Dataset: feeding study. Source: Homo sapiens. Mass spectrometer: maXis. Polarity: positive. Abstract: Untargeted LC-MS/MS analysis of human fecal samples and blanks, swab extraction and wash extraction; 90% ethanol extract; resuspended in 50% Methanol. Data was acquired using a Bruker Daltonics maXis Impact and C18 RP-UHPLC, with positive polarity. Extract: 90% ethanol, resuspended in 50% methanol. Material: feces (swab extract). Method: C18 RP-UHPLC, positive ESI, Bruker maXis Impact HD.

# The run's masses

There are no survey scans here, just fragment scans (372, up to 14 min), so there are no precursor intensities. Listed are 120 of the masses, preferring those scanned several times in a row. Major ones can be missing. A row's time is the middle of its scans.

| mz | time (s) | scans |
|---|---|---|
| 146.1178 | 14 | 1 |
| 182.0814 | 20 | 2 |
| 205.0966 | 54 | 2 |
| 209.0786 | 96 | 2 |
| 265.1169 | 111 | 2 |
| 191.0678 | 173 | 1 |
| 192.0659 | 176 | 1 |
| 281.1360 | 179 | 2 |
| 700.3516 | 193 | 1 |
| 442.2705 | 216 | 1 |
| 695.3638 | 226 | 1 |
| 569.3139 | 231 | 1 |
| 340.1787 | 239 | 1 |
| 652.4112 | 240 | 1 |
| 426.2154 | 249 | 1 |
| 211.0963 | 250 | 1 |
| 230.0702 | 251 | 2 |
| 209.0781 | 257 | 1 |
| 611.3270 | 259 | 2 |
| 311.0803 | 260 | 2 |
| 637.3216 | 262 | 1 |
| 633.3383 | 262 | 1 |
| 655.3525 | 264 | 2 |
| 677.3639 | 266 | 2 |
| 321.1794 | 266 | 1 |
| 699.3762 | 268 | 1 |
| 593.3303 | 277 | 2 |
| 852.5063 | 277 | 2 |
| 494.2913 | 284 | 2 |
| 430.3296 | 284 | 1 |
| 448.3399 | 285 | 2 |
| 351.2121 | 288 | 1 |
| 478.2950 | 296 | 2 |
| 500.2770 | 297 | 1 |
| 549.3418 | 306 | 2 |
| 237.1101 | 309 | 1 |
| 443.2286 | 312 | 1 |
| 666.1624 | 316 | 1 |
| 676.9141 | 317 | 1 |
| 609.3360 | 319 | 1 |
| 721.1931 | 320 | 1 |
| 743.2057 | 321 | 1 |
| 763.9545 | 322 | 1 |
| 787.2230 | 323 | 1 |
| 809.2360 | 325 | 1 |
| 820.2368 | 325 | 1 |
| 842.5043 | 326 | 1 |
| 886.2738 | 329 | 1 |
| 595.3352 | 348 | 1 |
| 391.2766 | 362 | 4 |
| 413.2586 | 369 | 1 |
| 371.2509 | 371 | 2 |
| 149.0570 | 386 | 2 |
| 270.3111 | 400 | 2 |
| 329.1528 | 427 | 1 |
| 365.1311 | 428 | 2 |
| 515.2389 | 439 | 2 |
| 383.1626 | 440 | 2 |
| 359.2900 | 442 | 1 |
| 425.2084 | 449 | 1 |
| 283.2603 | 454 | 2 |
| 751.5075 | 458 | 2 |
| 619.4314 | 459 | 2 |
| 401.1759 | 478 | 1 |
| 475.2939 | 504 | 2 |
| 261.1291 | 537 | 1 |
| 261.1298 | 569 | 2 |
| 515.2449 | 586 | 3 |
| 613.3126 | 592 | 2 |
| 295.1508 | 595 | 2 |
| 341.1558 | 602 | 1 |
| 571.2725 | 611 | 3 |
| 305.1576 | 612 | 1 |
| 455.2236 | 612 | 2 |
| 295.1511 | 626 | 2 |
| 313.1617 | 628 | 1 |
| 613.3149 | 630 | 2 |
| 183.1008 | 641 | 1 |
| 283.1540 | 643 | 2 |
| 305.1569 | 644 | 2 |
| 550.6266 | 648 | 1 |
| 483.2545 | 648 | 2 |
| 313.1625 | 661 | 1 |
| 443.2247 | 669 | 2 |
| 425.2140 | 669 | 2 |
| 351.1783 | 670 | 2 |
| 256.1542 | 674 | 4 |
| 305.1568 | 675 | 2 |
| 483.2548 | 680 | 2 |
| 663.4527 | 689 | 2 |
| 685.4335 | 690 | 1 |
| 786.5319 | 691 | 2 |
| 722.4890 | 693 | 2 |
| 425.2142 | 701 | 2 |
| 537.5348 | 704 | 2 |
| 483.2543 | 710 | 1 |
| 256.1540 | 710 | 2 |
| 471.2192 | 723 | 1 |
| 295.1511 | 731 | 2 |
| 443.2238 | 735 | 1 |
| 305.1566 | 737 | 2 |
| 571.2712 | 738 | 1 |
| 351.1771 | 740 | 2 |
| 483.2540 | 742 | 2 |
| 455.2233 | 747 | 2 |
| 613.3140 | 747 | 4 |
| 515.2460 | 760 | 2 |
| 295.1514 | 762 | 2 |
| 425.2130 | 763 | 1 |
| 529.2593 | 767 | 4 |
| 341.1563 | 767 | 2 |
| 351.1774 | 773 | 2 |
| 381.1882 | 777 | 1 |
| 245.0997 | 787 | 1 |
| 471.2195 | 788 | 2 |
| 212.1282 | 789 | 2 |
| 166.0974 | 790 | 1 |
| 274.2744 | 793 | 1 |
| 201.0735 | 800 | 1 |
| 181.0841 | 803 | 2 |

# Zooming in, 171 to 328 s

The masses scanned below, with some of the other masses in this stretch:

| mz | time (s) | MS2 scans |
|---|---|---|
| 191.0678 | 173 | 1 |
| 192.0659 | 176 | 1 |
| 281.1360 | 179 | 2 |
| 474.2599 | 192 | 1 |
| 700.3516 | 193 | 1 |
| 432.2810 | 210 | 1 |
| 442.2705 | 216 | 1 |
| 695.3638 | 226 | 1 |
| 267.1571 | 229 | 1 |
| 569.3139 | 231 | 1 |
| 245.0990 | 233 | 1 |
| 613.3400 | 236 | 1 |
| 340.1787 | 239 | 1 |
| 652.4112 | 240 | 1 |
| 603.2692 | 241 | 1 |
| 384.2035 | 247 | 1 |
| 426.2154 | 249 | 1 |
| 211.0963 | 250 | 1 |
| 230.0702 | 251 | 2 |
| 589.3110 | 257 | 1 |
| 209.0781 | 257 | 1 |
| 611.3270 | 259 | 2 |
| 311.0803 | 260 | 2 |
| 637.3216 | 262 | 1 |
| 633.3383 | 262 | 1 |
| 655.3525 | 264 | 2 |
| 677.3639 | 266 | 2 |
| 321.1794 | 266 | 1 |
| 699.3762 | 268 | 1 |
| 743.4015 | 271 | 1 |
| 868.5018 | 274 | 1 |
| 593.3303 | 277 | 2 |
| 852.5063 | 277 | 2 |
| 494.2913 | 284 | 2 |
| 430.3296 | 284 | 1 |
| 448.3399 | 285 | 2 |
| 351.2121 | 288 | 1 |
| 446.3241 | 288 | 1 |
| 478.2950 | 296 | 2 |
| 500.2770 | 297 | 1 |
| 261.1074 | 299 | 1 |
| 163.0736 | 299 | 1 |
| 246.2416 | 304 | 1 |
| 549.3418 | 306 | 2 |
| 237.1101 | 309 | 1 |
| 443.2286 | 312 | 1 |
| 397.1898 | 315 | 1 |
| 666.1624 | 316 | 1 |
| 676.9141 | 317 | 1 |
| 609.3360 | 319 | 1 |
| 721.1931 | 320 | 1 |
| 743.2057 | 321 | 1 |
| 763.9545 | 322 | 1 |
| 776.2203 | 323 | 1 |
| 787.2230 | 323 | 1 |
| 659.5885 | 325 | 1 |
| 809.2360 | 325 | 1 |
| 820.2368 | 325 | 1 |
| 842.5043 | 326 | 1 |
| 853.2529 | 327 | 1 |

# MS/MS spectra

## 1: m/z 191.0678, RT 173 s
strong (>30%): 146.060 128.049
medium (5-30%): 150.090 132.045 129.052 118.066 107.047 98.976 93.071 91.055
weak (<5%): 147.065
By mass alone: 118.066 C8H8N+, 93.071 C7H9+.

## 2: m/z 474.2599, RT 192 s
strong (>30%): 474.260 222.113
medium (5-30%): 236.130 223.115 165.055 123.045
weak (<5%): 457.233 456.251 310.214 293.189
Assigned ions: 457.233 C25H33N2O6+, 236.130 C13H18NO3+, 222.113 C12H16NO3+, 165.055 C9H9O3+. [M+H]+ of C25H35N3O6, probably Di-dihydrocaffeoyl spermidine, O=C(CCc1ccc(O)c(O)c1)NCCCCNCCCNC(=O)CCc1ccc(O)c(O)c1.
Possible structures for C25H35N3O6 [M+H]+ (probability):
- Di-dihydrocaffeoyl spermidine, O=C(CCc1ccc(O)c(O)c1)NCCCCNCCCNC(=O)CCc1ccc(O)c(O)c1: 0.80
- NCCCCN(CCCNC(=O)CCc1ccc(O)c(O)c1)C(=O)CCc1ccc(O)c(O)c1: 0.06
- NCCCNCCCCN(C(=O)CCc1ccc(O)c(O)c1)C(=O)CCc1ccc(O)c(O)c1: 0.03
- NCCCN(CCCCNC(=O)CCc1ccc(O)c(O)c1)C(=O)CCc1ccc(O)c(O)c1: 0.03
- something else: 0.08

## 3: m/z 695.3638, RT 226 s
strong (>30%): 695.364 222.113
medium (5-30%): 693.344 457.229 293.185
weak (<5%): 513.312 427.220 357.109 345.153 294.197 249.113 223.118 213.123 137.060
Assigned ions: 294.197 C19H24N3+, 222.113 C12H16NO3+, 213.123 C10H17N2O3+. C37H51N4O9+; most likely C37H50N4O9 as [M+H]+. No structure assigned.
Possible structures for C37H50N4O9 [M+H]+ (probability):
- O=C(CCc1ccc(O)c(O)c1)NCCCNCCCCN(CCCNC(=O)CCc1ccc(O)c(O)c1)C(=O)CCc1ccc(O)c(O)c1 (in silico): 0.18
- NCCCN(CCCCN(CCCNC(=O)CCc1ccc(O)c(O)c1)C(=O)CCc1ccc(O)c(O)c1)C(=O)CCc1ccc(O)c(O)c1: 0.15
- NCCCNCCCCNCCC(C(=O)CCc1ccc(O)c(O)c1)N(C(=O)CCc1ccc(O)c(O)c1)C(=O)CCc1ccc(O)c(O)c1: 0.07
- something else: 0.60

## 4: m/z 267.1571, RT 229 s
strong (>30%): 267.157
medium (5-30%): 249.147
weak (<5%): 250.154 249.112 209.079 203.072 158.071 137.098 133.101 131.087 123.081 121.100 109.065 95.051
Precursor loses H2O to 249.147, C6H10O4 to 121.100. The ion is C15H23O4+. A better scan would help confirm this.

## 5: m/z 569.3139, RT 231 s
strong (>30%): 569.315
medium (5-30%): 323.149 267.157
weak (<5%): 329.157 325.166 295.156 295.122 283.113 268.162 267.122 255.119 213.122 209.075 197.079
[M+Na]+ of C24H50O13, probably dodecaethylene glycol, OCCOCCOCCOCCOCCOCCOCCOCCOCCOCCOCCOCCO. Another ion of the same compound would help confirm this.

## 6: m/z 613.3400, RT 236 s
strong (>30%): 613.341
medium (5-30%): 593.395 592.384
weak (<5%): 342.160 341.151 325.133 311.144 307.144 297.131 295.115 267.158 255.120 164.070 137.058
The ion is C26H54NaO14+. Another ion of the same compound would help confirm this.

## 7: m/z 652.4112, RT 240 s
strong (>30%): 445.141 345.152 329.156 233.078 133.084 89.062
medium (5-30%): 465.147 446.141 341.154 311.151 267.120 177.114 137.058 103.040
Ion formula probably C28H62NO15+. A better scan would help confirm this. Much of the strong signal is not assigned to this ion.

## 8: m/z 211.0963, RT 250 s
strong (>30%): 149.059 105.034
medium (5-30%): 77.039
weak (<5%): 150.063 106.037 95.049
Fragment formulas: 149.059 C9H9O2+, 105.034 C7H5O+, 95.049 C6H7O+, 77.039 C6H5+. [M+H]+ of C11H14O4, probably 2-(2-Hydroxyethoxy)ethyl benzoate, O=C(OCCOCCO)c1ccccc1.
Possible structures for C11H14O4 [M+H]+ (probability):
- 2-(2-Hydroxyethoxy)ethyl benzoate, O=C(OCCOCCO)c1ccccc1: 0.75
- something else: 0.25

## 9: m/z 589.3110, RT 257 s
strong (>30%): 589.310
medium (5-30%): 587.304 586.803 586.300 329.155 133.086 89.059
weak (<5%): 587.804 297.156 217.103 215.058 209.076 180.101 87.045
By mass alone: 89.059 C4H9O2+, 87.045 C4H7O2+. Possible markers: 89.059 (polyethylene glycol unit).

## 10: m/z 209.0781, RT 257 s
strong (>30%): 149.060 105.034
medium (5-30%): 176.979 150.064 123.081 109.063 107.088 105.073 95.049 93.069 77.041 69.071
By mass alone: 69.071 C5H9+.

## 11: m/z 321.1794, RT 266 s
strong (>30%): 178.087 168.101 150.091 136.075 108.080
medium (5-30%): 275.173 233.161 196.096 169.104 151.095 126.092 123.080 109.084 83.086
Fragments: 178.087 C10H12NO2+, 168.101 C9H14NO2+, 150.091 C9H12NO+, 136.075 C8H10NO+, 126.092 C7H12NO+, 108.080 C7H10N+. C17H25N2O4+; most likely C17H24N2O4 as [M+H]+. No structure assigned.

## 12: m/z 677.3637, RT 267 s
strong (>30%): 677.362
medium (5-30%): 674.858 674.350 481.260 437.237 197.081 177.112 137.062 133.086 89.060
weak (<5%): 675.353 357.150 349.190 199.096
By mass alone: 89.060 C4H9O2+. Possible markers: 89.060 (polyethylene glycol unit).

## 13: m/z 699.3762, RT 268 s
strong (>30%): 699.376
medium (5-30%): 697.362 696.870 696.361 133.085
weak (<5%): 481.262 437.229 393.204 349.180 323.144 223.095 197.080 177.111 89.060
By mass alone: 89.060 C4H9O2+. Possible markers: 89.060 (polyethylene glycol unit).

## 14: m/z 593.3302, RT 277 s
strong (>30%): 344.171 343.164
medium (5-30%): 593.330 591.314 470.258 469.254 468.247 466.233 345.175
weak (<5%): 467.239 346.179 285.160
C33H45N4O6+; most likely C33H44N4O6 as [M+H]+. No structure assigned.
Possible structures for C33H44N4O6 [M+H]+ (probability):
- CCC1=C(C)C(=O)NC1CC1=NC(=Cc2[nH]c(CC3NC(=O)C(CC)C3C)c(C)c2CCC(=O)O)C(CCC(=O)O)=C1C (in silico): 0.12
- CCC=C(C)C(Cc1[nH]c(C=C2N=C(CC3NC(=O)C(C)=C3CC)C(C)=C2CCC(=O)O)c(CCC(=O)O)c1C)NC=O: 0.04
- something else: 0.84

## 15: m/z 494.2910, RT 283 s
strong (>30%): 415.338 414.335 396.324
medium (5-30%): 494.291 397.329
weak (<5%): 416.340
Precursor loses SO3 to 414.335. Peaks explained: 414.335 C27H44NO2+, 396.324 C27H42NO+. C27H44NO5S+; most likely C27H43NO5S as [M+H]+. No structure assigned.

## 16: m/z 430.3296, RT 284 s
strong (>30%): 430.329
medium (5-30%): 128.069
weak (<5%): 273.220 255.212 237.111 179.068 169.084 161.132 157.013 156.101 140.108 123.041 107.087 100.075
Ion formula probably C27H44NO3+. Another ion of the same compound would help confirm this.

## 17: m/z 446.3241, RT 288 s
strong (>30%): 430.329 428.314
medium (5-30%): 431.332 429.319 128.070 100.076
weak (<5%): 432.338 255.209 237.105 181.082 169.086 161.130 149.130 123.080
Precursor loses H2O to 428.314. Peaks explained: 428.314 C27H42NO3+, 169.086 C9H13O3+, 128.070 C6H10NO2+, 100.076 C5H10NO+. The ion is C27H44NO4+.

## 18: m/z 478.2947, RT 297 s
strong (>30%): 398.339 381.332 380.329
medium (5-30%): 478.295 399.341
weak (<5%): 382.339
Precursor loses SO3 to 398.339. Ion formula probably C27H44NO4S+.

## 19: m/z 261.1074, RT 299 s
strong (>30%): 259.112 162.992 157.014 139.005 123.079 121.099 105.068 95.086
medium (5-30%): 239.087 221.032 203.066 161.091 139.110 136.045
Ion formula probably C13H18NaO4+. A better scan would help confirm this.

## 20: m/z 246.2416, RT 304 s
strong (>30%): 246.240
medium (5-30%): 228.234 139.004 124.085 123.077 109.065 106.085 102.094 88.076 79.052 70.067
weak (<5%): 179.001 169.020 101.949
The ion is C14H32NO2+. A better scan would help confirm this.

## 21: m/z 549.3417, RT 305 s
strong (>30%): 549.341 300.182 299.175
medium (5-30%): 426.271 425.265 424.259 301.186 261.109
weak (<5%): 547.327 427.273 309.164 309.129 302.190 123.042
C32H45N4O4+; most likely C32H44N4O4 as [M+H]+. No structure assigned. A better scan would help confirm this.

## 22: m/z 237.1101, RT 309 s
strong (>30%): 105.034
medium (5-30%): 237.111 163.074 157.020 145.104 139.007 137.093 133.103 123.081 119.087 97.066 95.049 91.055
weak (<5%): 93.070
Tentative formulas, best first: C13H17O4+, score 0.28.

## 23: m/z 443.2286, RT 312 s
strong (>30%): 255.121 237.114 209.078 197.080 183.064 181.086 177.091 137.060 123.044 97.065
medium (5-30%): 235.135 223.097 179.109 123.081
Assigned product ions: 235.135 C14H19O3+, 223.097 C12H15O4+, 183.064 C9H11O4+, 177.091 C11H13O2+, 97.065 C6H9O+. Ion formula probably C22H35O9+.
Possible structures for C22H34O9 [M+H]+ (probability):
- CC1CCC2C(C)C(OCCCOC(=O)CCC(=O)O)OC3OC4(C)CCC1C32OO4: 0.23
- something else: 0.77

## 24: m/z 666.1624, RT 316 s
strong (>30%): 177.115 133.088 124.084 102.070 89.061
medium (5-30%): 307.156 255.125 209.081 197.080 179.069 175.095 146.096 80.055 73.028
By mass alone: 89.061 C4H9O2+, 73.028 C3H5O2+. Possible markers: 89.061 (polyethylene glycol unit).

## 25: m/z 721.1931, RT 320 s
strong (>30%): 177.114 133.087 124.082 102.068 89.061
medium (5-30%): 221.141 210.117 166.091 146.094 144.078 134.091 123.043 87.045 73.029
By mass alone: 89.061 C4H9O2+, 87.045 C4H7O2+, 73.029 C3H5O2+. Possible markers: 89.061 (polyethylene glycol unit).

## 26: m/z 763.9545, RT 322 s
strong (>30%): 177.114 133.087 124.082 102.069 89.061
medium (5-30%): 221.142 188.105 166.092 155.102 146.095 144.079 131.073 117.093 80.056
By mass alone: 117.093 C6H13O2+, 89.061 C4H9O2+. Possible markers: 89.061 (polyethylene glycol unit).

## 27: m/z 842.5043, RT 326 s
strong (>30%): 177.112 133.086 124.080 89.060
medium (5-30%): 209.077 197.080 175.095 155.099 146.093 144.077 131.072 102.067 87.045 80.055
By mass alone: 89.060 C4H9O2+, 87.045 C4H7O2+. Possible markers: 89.060 (polyethylene glycol unit).

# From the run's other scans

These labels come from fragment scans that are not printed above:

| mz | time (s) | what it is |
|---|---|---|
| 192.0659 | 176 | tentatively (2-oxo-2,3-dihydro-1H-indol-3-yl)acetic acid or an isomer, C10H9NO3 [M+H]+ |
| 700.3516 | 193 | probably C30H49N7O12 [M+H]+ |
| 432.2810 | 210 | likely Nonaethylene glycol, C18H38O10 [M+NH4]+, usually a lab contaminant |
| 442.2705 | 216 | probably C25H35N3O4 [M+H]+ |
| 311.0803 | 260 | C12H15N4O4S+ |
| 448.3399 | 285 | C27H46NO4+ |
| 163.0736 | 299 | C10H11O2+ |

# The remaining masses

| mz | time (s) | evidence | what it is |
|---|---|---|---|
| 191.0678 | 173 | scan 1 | unknown |
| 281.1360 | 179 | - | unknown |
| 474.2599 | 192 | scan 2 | likely Di-dihydrocaffeoyl spermidine, C25H35N3O6 [M+H]+ |
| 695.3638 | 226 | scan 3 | probably C37H50N4O9 [M+H]+ |
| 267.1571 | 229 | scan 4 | probably C15H23O4+ |
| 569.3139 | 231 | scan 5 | likely dodecaethylene glycol, C24H50O13 [M+Na]+, usually a lab contaminant |
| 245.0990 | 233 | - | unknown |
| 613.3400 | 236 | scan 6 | probably C26H54NaO14+ |
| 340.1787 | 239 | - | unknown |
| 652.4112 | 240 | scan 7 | tentatively C28H62NO15+ (the spectrum may be mixed) |
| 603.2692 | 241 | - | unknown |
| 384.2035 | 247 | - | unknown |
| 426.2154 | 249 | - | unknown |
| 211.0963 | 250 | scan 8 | likely 2-(2-Hydroxyethoxy)ethyl benzoate, C11H14O4 [M+H]+, usually a lab contaminant |
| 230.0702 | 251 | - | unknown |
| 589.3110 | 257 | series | probably a PEG-type polymer or detergent, in a series with steps of C2H4O |
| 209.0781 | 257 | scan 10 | unknown |
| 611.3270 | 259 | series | probably a PEG-type polymer or detergent, in a series with steps of C2H4O |
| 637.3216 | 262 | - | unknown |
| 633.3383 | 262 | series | probably a PEG-type polymer or detergent, in a series with steps of C2H4O |
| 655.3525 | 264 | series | probably a PEG-type polymer or detergent, in a series with steps of C2H4O |
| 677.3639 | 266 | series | probably a PEG-type polymer or detergent, in a series with steps of C2H4O |
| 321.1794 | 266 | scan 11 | probably C17H24N2O4 [M+H]+ |
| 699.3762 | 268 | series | probably a PEG-type polymer or detergent, in a series with steps of C2H4O |
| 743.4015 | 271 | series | probably a PEG-type polymer or detergent, in a series with steps of C2H4O |
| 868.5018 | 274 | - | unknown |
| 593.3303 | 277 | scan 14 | probably C33H44N4O6 [M+H]+ |
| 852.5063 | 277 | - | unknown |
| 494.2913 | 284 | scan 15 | probably C27H43NO5S [M+H]+ |
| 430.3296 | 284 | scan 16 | tentatively C27H44NO3+ |
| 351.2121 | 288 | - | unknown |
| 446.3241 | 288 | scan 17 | probably C27H44NO4+ |
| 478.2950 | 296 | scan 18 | tentatively C27H44NO4S+ |
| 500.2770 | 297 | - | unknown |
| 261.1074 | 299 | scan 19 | tentatively C13H18NaO4+ |
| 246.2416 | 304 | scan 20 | probably C14H32NO2+ |
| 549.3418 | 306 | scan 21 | probably C32H44N4O4 [M+H]+ |
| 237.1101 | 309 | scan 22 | unknown |
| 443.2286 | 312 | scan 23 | tentatively C22H35O9+ |
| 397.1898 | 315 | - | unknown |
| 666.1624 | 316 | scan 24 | unknown |
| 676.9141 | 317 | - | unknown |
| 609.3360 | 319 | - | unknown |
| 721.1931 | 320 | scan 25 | unknown |
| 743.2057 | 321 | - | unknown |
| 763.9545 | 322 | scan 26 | unknown |
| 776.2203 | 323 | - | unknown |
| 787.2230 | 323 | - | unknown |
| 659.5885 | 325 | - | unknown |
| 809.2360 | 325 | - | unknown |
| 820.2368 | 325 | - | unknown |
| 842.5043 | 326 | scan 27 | unknown |
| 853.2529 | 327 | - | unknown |